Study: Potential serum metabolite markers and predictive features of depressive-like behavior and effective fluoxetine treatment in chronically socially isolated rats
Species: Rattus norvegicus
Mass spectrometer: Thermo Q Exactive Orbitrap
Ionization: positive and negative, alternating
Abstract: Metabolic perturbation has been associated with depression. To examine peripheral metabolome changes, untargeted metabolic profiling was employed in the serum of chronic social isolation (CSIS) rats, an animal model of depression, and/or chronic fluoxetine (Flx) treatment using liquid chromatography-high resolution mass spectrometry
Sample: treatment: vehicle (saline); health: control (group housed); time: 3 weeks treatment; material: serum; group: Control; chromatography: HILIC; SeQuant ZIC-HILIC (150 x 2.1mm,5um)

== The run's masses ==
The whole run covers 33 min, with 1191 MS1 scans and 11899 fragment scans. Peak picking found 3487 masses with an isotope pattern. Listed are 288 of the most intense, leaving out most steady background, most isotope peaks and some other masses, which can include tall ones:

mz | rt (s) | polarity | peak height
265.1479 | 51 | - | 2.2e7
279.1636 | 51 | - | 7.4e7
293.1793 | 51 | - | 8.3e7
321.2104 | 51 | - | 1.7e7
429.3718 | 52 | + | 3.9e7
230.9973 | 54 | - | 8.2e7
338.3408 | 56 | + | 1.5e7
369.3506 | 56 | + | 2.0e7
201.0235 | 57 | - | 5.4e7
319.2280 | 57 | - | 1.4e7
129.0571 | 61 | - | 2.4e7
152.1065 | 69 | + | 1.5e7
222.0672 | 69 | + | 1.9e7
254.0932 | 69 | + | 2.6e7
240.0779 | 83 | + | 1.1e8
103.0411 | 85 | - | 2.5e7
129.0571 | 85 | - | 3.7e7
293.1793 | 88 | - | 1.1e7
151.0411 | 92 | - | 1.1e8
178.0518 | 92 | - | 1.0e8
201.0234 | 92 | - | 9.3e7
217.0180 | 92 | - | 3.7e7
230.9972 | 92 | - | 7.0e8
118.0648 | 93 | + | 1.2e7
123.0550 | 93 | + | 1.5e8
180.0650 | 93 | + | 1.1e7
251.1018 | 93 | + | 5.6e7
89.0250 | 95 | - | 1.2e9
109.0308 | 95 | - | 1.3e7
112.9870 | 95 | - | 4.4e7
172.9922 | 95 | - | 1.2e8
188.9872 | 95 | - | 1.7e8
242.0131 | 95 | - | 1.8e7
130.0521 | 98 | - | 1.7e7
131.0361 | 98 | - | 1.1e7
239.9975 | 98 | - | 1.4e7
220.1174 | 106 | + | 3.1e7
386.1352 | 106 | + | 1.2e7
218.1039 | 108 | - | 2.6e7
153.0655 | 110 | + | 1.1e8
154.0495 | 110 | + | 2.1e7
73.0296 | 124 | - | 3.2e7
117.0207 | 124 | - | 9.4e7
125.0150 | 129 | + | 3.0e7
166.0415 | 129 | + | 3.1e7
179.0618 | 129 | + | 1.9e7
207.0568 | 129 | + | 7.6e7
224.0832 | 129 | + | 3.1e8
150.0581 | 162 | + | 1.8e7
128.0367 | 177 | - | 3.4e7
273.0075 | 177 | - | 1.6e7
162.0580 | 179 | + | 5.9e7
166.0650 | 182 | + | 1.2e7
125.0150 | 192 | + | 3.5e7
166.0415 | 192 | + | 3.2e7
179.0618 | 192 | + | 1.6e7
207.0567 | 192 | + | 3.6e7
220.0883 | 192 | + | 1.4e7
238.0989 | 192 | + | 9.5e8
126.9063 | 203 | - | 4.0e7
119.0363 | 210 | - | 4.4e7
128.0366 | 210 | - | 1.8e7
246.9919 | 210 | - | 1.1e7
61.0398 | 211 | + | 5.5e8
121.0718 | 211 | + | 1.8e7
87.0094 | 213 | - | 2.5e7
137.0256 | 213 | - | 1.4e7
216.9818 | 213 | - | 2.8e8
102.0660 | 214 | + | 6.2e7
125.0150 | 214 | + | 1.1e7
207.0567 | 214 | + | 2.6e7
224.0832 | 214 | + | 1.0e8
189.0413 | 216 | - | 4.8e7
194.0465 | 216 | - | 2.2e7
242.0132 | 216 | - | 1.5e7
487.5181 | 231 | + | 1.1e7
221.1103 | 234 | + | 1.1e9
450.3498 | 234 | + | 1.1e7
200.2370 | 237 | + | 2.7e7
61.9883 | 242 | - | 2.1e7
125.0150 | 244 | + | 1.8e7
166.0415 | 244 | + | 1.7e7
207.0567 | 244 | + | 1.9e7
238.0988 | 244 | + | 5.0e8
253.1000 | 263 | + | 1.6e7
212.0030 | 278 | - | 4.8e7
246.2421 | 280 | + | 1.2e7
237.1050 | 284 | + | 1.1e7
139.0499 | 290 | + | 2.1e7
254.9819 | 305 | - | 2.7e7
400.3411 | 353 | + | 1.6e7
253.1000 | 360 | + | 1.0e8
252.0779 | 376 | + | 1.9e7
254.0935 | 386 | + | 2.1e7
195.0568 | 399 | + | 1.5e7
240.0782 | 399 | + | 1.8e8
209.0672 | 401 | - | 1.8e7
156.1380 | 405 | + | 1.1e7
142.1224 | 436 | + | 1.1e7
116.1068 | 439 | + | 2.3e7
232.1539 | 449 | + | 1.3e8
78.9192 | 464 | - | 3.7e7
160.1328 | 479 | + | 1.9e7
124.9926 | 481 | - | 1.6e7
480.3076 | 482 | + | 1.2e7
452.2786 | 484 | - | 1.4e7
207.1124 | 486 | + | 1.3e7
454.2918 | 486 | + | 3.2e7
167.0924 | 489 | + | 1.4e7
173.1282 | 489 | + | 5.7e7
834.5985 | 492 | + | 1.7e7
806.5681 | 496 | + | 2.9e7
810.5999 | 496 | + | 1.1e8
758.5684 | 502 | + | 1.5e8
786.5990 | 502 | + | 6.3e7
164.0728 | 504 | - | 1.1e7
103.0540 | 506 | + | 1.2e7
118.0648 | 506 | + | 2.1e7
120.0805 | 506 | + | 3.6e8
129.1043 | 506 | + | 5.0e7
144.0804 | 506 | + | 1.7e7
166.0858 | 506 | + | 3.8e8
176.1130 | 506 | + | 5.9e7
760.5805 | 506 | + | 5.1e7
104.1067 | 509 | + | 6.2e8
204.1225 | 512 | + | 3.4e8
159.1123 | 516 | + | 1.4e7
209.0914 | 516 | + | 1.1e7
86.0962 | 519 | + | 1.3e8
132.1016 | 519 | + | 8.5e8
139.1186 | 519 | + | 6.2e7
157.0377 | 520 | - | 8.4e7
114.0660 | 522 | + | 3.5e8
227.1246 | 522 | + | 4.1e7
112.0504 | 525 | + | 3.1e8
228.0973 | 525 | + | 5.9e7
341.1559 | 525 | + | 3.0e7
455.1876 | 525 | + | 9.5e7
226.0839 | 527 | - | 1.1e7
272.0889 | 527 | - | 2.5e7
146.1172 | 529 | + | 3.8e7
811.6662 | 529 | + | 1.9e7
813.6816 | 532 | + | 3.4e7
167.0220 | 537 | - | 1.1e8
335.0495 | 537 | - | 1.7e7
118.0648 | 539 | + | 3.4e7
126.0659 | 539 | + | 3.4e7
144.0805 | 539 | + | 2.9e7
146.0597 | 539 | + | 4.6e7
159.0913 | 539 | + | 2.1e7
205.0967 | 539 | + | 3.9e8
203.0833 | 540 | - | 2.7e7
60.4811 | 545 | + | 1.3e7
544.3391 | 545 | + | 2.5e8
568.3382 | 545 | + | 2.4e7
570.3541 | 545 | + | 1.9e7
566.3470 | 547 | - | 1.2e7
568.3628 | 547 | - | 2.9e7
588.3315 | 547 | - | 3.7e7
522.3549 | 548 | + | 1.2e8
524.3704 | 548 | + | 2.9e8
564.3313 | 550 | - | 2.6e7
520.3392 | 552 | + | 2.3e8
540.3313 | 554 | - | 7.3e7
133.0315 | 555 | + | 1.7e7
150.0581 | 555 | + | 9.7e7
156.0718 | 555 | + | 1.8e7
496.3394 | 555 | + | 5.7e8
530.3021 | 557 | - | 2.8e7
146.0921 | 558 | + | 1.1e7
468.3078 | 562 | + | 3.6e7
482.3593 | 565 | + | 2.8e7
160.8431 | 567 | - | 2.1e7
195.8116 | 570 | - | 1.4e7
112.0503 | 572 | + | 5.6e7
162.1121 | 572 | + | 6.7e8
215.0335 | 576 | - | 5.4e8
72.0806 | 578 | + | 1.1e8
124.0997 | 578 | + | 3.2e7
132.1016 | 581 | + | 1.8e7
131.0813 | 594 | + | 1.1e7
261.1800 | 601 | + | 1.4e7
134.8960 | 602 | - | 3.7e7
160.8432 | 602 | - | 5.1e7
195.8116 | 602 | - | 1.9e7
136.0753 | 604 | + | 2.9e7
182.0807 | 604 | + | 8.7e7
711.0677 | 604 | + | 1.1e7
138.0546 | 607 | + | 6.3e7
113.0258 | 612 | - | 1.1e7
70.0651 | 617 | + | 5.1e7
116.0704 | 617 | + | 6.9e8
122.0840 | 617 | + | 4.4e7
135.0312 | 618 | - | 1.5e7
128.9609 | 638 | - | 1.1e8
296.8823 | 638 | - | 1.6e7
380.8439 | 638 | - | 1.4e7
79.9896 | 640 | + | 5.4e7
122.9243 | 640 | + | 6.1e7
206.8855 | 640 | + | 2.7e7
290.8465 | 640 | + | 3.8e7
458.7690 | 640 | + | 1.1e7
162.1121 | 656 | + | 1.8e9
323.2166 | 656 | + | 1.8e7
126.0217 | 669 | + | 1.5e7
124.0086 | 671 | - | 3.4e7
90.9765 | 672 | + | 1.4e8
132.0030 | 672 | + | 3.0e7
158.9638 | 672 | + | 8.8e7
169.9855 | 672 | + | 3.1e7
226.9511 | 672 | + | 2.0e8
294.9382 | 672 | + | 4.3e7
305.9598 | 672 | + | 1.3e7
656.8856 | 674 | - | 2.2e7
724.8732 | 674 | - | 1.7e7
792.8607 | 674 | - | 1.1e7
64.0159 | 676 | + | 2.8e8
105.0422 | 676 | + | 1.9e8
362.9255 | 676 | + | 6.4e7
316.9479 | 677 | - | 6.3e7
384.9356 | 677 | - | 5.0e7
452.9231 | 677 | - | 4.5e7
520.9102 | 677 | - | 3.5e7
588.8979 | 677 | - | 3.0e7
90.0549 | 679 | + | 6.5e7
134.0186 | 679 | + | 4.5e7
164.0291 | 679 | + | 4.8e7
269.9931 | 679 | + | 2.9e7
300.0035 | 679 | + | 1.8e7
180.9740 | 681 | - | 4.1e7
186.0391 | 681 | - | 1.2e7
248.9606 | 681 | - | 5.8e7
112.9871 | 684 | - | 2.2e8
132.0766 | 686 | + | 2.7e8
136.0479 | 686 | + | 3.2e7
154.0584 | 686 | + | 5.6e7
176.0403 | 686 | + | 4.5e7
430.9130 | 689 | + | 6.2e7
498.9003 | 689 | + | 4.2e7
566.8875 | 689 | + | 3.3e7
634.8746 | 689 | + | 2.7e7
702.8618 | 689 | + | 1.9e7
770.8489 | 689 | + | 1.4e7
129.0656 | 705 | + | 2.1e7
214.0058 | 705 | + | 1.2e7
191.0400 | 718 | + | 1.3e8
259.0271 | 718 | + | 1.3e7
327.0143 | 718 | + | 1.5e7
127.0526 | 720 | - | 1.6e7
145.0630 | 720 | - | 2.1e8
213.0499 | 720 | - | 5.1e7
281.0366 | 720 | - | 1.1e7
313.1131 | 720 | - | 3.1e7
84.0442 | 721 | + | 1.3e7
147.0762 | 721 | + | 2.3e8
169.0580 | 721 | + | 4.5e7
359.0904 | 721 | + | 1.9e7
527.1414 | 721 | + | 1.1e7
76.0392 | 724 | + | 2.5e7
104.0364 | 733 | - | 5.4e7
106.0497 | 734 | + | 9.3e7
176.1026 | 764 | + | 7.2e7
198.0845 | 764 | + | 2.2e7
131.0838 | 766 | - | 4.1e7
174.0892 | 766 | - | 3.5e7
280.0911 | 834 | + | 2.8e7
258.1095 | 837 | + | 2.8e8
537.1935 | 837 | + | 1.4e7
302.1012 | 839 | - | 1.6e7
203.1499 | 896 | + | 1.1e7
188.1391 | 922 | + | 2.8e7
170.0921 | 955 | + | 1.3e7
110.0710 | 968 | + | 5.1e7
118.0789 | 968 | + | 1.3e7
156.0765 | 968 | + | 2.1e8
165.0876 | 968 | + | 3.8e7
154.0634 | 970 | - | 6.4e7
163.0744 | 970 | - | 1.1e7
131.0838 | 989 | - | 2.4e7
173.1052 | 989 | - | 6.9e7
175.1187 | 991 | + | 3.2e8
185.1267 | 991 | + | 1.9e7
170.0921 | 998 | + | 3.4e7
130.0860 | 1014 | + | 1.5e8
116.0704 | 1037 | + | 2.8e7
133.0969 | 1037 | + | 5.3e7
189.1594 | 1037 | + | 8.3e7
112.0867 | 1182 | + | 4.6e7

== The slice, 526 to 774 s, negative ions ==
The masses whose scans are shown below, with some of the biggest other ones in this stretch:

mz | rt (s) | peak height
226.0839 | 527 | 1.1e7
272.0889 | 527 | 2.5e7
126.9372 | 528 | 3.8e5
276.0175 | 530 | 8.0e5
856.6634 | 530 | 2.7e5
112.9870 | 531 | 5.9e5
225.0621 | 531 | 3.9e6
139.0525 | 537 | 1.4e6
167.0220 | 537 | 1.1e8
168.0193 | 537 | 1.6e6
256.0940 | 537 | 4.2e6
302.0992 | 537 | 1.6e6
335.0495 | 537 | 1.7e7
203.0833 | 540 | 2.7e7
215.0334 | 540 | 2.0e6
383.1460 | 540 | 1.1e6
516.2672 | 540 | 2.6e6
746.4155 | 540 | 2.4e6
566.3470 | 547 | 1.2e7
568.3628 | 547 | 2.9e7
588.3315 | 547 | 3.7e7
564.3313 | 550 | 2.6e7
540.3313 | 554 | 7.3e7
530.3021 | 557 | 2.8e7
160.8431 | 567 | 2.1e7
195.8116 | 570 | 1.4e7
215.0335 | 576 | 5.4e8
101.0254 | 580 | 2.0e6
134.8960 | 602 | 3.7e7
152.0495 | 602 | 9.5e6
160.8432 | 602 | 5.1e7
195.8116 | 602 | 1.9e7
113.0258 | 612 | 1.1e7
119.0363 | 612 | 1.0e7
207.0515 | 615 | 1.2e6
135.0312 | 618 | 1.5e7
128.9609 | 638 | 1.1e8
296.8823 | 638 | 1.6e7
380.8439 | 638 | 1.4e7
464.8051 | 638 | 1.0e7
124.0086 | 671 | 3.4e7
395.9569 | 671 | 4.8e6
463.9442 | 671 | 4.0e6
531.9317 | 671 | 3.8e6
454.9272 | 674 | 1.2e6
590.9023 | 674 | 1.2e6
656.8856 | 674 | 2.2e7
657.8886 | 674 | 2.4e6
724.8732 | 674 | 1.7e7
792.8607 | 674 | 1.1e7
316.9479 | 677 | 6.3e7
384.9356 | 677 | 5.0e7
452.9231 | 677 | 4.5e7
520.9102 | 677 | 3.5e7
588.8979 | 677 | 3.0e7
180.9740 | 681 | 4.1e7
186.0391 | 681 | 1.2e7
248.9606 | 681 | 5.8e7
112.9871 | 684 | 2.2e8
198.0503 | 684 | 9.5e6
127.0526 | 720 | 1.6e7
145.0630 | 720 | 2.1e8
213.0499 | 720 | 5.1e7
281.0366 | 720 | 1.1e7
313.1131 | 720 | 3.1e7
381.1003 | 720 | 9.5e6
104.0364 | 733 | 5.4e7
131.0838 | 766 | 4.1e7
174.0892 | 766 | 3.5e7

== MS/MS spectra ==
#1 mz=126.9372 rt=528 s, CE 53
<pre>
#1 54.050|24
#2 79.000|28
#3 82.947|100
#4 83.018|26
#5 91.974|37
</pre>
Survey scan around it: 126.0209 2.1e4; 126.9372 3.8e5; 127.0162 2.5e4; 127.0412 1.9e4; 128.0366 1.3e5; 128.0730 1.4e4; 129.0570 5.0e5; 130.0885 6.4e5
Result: Likely inorganic or metal-containing ion. This scan alone may not settle the call.

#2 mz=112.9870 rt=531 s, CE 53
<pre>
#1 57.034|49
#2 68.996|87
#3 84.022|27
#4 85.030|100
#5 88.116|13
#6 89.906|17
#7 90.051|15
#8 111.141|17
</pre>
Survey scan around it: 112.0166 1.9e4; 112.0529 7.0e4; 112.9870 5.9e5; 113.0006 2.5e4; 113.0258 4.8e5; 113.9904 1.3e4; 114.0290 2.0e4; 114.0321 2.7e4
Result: Formula: undetermined. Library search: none.

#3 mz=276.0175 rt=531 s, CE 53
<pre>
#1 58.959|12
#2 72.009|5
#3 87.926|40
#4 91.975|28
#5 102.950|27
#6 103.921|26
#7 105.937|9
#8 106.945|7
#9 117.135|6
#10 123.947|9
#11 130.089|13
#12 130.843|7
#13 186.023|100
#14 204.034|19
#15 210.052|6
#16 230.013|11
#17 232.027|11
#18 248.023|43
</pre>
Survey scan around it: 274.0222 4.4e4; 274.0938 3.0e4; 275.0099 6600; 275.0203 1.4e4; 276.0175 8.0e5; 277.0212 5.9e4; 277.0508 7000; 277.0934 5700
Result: Likely iron adduct ion: FeC8H14NO6-.

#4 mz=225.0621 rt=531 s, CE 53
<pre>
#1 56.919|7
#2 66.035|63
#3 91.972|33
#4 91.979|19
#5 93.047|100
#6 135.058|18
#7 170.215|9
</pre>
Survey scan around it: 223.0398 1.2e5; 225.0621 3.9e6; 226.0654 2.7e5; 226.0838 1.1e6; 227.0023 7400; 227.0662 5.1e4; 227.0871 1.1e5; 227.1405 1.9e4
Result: Formula: undetermined. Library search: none.

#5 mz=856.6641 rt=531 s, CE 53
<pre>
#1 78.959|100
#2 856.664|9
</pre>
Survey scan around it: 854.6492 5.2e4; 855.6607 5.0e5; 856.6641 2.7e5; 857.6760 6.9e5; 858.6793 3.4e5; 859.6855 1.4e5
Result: Tentatively the lipid SM 42:3;O2 (C47H91N2O6P, [M+HCOO]-). The selected precursor is its M+1 isotope peak.

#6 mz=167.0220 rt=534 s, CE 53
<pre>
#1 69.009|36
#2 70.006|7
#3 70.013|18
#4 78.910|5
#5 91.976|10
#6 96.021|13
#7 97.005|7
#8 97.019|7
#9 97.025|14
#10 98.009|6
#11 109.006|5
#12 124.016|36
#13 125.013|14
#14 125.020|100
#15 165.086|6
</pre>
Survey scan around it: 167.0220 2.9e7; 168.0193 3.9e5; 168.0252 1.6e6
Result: Tentative composition C5H3N4O3-. Some main peaks are unassigned, so the spectrum may be mixed.

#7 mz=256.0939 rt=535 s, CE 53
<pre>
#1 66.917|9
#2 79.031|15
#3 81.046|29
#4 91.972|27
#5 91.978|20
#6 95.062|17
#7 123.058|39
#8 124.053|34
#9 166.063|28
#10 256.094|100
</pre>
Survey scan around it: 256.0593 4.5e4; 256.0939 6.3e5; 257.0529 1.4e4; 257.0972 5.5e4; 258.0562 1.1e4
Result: [M-H]- of C10H15N3O5; best candidate, uncertain: 5-Methylcytidine, Cc1cn(C2OC(CO)C(O)C2O)c(=O)nc1N.
Ranked candidates for C10H15N3O5 [M-H]-: 0.66 5-Methylcytidine, Cc1cn(C2OC(CO)C(O)C2O)c(=O)nc1N; 0.05 Cc1cn(C2OCC(O)C(O)C2O)c(=O)nc1N; 0.29 other
Assigned peaks: 256.094 = C10H14N3O5- (precursor); 166.063 = C7H8N3O2- (C3H6O3 lost); 124.053 = C7H8O2-•; 95.062 = C5H7N2-; 81.046 = C4H5N2-; 79.031 = C4H3N2-

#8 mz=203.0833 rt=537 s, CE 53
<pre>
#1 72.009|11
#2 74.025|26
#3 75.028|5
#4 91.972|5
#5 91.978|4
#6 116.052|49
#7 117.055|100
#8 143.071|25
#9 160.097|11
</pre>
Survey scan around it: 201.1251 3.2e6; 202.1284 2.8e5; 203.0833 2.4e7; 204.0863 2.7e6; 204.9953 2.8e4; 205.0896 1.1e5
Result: Formula: undetermined. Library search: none.

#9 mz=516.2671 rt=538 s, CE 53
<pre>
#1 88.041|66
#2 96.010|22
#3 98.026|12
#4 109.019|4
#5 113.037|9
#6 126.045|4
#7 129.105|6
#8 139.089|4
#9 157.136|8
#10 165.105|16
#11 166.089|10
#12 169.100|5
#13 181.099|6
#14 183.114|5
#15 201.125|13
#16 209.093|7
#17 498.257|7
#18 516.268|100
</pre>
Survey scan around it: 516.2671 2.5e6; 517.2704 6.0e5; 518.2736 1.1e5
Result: Ion C22H38N5O9-, likely [M-H]- of C22H39N5O9; structure open.
Assigned peaks: 516.268 = C22H38N5O9- (precursor); 498.257 = C22H36N5O8- (H2O lost); 209.093 = C10H13N2O3-; 201.125 = C9H17N2O3-; 183.114 = C9H15N2O2-; 181.099 = C9H13N2O2-; 169.100 = C8H13N2O2-; 166.089 = C9H12NO2-; 165.105 = C9H13N2O-; 157.136 = C8H17N2O-; 139.089 = C7H11N2O-; 129.105 = C6H13N2O-; 98.026 = C4H4NO2-; 96.010 = C4H2NO2-; 88.041 = C3H6NO2-

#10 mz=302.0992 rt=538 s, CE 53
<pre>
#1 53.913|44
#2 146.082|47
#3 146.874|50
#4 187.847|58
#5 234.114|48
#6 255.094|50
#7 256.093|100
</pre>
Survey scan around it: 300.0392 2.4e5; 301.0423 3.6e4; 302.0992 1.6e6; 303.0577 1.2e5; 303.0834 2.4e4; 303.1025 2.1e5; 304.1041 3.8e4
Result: Appears at about the same time as scan 7, and together they fit one molecule, C10H15N3O5, as [M-H]- there and [M+HCOO]- here. The ion is then C11H16N3O7-.

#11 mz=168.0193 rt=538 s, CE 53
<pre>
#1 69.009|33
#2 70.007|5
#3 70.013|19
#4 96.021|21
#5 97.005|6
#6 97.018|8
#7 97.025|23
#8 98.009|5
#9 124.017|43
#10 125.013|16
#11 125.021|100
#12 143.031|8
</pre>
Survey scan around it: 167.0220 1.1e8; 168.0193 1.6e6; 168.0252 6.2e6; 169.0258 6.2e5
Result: Formula: undetermined. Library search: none. The spectrum may be mixed.

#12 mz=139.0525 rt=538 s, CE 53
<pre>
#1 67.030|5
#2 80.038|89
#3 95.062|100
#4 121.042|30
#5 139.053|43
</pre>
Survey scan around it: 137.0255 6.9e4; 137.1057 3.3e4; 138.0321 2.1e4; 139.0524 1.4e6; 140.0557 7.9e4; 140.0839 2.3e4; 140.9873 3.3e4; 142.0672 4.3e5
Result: Losses from the precursor: H2O to 121.042, CO2 to 95.062. Formula: undetermined. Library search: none.

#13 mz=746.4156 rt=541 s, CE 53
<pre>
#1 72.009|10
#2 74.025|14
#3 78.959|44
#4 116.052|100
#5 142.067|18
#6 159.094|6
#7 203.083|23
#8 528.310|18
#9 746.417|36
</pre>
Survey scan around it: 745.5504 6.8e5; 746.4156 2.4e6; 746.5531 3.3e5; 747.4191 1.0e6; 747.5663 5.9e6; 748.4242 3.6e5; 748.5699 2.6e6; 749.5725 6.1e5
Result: Formula: undetermined. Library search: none.

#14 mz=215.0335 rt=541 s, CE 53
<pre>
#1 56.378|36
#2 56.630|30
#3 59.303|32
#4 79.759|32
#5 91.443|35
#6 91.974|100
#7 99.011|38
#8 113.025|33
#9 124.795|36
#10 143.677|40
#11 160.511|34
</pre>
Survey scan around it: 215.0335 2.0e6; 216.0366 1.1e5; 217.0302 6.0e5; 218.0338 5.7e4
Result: Tentative composition C7H8ClN4O2-. This ion alone may not settle the call. Some main peaks are unassigned, so the spectrum may be mixed.

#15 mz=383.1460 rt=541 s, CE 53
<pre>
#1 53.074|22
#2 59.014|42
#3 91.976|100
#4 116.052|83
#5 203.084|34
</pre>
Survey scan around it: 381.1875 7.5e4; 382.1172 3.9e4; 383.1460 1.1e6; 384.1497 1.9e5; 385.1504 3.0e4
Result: Losses from the precursor: C6H12O6 to 203.084. Formula: undetermined. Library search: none.

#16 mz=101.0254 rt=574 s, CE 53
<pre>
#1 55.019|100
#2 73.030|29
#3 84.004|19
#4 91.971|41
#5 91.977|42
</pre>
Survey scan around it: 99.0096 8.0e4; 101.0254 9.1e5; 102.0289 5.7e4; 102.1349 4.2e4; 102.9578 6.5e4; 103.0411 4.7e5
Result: Formula: undetermined. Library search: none.

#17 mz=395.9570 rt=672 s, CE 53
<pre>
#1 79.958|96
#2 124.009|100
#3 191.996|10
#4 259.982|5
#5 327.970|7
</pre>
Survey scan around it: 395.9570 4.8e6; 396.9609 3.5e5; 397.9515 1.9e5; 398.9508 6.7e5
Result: Likely inorganic or metal-containing ion.

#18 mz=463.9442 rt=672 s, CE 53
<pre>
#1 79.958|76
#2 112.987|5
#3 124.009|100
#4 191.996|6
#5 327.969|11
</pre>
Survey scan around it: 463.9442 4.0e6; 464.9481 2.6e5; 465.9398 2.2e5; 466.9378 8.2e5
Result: Likely inorganic or metal-containing ion.

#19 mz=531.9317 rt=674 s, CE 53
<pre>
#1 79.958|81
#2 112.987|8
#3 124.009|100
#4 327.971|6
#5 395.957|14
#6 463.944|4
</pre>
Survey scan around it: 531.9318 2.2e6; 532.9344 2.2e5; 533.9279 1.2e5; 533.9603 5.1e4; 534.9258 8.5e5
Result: Likely inorganic or metal-containing ion.

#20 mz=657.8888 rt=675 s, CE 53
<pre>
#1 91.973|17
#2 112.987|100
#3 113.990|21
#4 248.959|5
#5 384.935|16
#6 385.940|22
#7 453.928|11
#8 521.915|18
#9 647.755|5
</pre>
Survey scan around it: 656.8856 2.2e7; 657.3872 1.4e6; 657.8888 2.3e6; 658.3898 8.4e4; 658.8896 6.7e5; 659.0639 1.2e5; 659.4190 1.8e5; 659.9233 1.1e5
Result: Likely inorganic or metal-containing ion.

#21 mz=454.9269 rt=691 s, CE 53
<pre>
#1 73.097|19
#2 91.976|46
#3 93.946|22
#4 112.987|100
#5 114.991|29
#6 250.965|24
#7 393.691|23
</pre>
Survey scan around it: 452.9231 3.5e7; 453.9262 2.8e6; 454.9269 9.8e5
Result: Likely inorganic or metal-containing ion.

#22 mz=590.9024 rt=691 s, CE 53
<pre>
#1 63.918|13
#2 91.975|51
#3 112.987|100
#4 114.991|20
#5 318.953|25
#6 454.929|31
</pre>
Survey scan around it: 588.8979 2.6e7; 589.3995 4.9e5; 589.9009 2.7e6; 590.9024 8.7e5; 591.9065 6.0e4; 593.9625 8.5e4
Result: Likely inorganic or metal-containing ion.

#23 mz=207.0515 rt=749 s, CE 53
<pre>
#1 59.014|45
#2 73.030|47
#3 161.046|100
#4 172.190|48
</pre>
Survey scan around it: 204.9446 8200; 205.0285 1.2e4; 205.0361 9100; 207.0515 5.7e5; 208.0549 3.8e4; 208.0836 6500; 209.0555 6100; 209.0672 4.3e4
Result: Tentative composition C7H11O7-. This scan alone may not settle the call.
Assigned peaks: 161.046 = C6H9O5- (CH2O2 lost); 73.030 = C3H5O2-; 59.014 = C2H3O2-

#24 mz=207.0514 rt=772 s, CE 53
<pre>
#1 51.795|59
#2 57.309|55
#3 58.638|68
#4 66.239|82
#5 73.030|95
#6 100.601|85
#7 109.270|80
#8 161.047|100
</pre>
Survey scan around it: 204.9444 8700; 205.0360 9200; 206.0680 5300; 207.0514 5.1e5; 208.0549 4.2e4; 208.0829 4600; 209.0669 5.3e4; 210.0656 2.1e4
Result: Composition C7H11O7-; not identified further. Some main peaks are unassigned, so the spectrum may be mixed.

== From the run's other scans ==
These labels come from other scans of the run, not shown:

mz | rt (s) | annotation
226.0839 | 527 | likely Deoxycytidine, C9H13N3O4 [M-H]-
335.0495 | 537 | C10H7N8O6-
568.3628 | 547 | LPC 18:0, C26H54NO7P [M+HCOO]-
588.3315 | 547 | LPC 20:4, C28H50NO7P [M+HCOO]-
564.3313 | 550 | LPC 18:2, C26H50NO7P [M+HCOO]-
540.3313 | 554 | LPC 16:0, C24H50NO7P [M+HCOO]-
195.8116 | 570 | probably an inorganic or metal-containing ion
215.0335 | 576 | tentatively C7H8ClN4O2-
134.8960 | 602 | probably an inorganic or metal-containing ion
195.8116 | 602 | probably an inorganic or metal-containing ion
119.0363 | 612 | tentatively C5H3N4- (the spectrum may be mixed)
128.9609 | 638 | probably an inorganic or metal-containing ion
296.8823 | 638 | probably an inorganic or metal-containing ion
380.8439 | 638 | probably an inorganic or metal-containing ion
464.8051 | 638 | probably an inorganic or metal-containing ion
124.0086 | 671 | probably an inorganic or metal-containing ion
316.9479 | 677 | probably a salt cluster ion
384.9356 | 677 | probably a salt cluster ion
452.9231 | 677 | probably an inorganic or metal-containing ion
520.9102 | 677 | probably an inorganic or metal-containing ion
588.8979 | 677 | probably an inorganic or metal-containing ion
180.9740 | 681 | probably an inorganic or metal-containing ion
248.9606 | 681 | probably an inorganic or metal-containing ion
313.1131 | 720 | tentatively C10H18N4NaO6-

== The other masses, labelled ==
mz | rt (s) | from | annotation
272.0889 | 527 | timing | probably [M+HCOO]- of the molecule that gives 226.0839 (likely Deoxycytidine)
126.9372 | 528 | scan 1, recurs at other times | probably an inorganic or metal-containing ion (perhaps background, or a peak's tail)
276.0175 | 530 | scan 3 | probably an iron adduct ion
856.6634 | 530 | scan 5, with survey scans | probably an isotope peak of 855.6601
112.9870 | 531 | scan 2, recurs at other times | no label (perhaps background, or a peak's tail)
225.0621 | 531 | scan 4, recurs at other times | no label (perhaps background, or a peak's tail)
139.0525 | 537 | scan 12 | no label
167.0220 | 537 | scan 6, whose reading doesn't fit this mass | no label
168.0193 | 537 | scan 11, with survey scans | probably an isotope peak of 167.0220
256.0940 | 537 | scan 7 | tentatively 5-Methylcytidine, C10H15N3O5 [M-H]-
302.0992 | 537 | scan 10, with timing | probably [M+HCOO]- of the molecule that gives 256.0940 (tentatively 5-Methylcytidine)
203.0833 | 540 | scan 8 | no label
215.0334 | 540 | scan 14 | tentatively C7H8ClN4O2- (the spectrum may be mixed)
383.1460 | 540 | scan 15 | no label
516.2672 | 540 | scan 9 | probably C22H39N5O9 [M-H]-
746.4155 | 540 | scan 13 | no label
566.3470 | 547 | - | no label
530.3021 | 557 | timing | probably [M+Cl]- of the molecule that gives 540.3313 (LPC 16:0)
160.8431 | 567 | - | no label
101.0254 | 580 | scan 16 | no label
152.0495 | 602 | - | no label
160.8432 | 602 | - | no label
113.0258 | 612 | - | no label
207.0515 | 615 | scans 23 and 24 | tentatively C7H11O7-
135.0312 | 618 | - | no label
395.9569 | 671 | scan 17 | probably an inorganic or metal-containing ion
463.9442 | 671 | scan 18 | probably an inorganic or metal-containing ion
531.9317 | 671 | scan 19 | probably an inorganic or metal-containing ion
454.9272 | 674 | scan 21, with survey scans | probably an isotope peak of 452.9231
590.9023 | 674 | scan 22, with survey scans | probably an isotope peak of 588.8979
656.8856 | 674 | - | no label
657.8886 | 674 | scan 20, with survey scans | probably an isotope peak of 656.8856
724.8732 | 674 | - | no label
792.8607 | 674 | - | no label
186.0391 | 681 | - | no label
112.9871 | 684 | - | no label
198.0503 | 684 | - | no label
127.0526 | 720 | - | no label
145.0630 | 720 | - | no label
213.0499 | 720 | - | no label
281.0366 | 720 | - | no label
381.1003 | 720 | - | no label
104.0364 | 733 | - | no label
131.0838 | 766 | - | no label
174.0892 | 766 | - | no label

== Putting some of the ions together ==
- At 527 s, 2 masses probably come from one molecule, likely Deoxycytidine (C9H13N3O4): 226.0839 [M-H]- and 272.0889 [M+HCOO]-.
- At 537 s, 2 masses probably come from one molecule, tentatively 5-Methylcytidine (C10H15N3O5): 256.0940 [M-H]- and 302.0992 [M+HCOO]-.
- At 554 s, 2 masses probably come from one molecule, LPC 16:0 (C24H50NO7P): 540.3313 [M+HCOO]- and 530.3021 [M+Cl]-.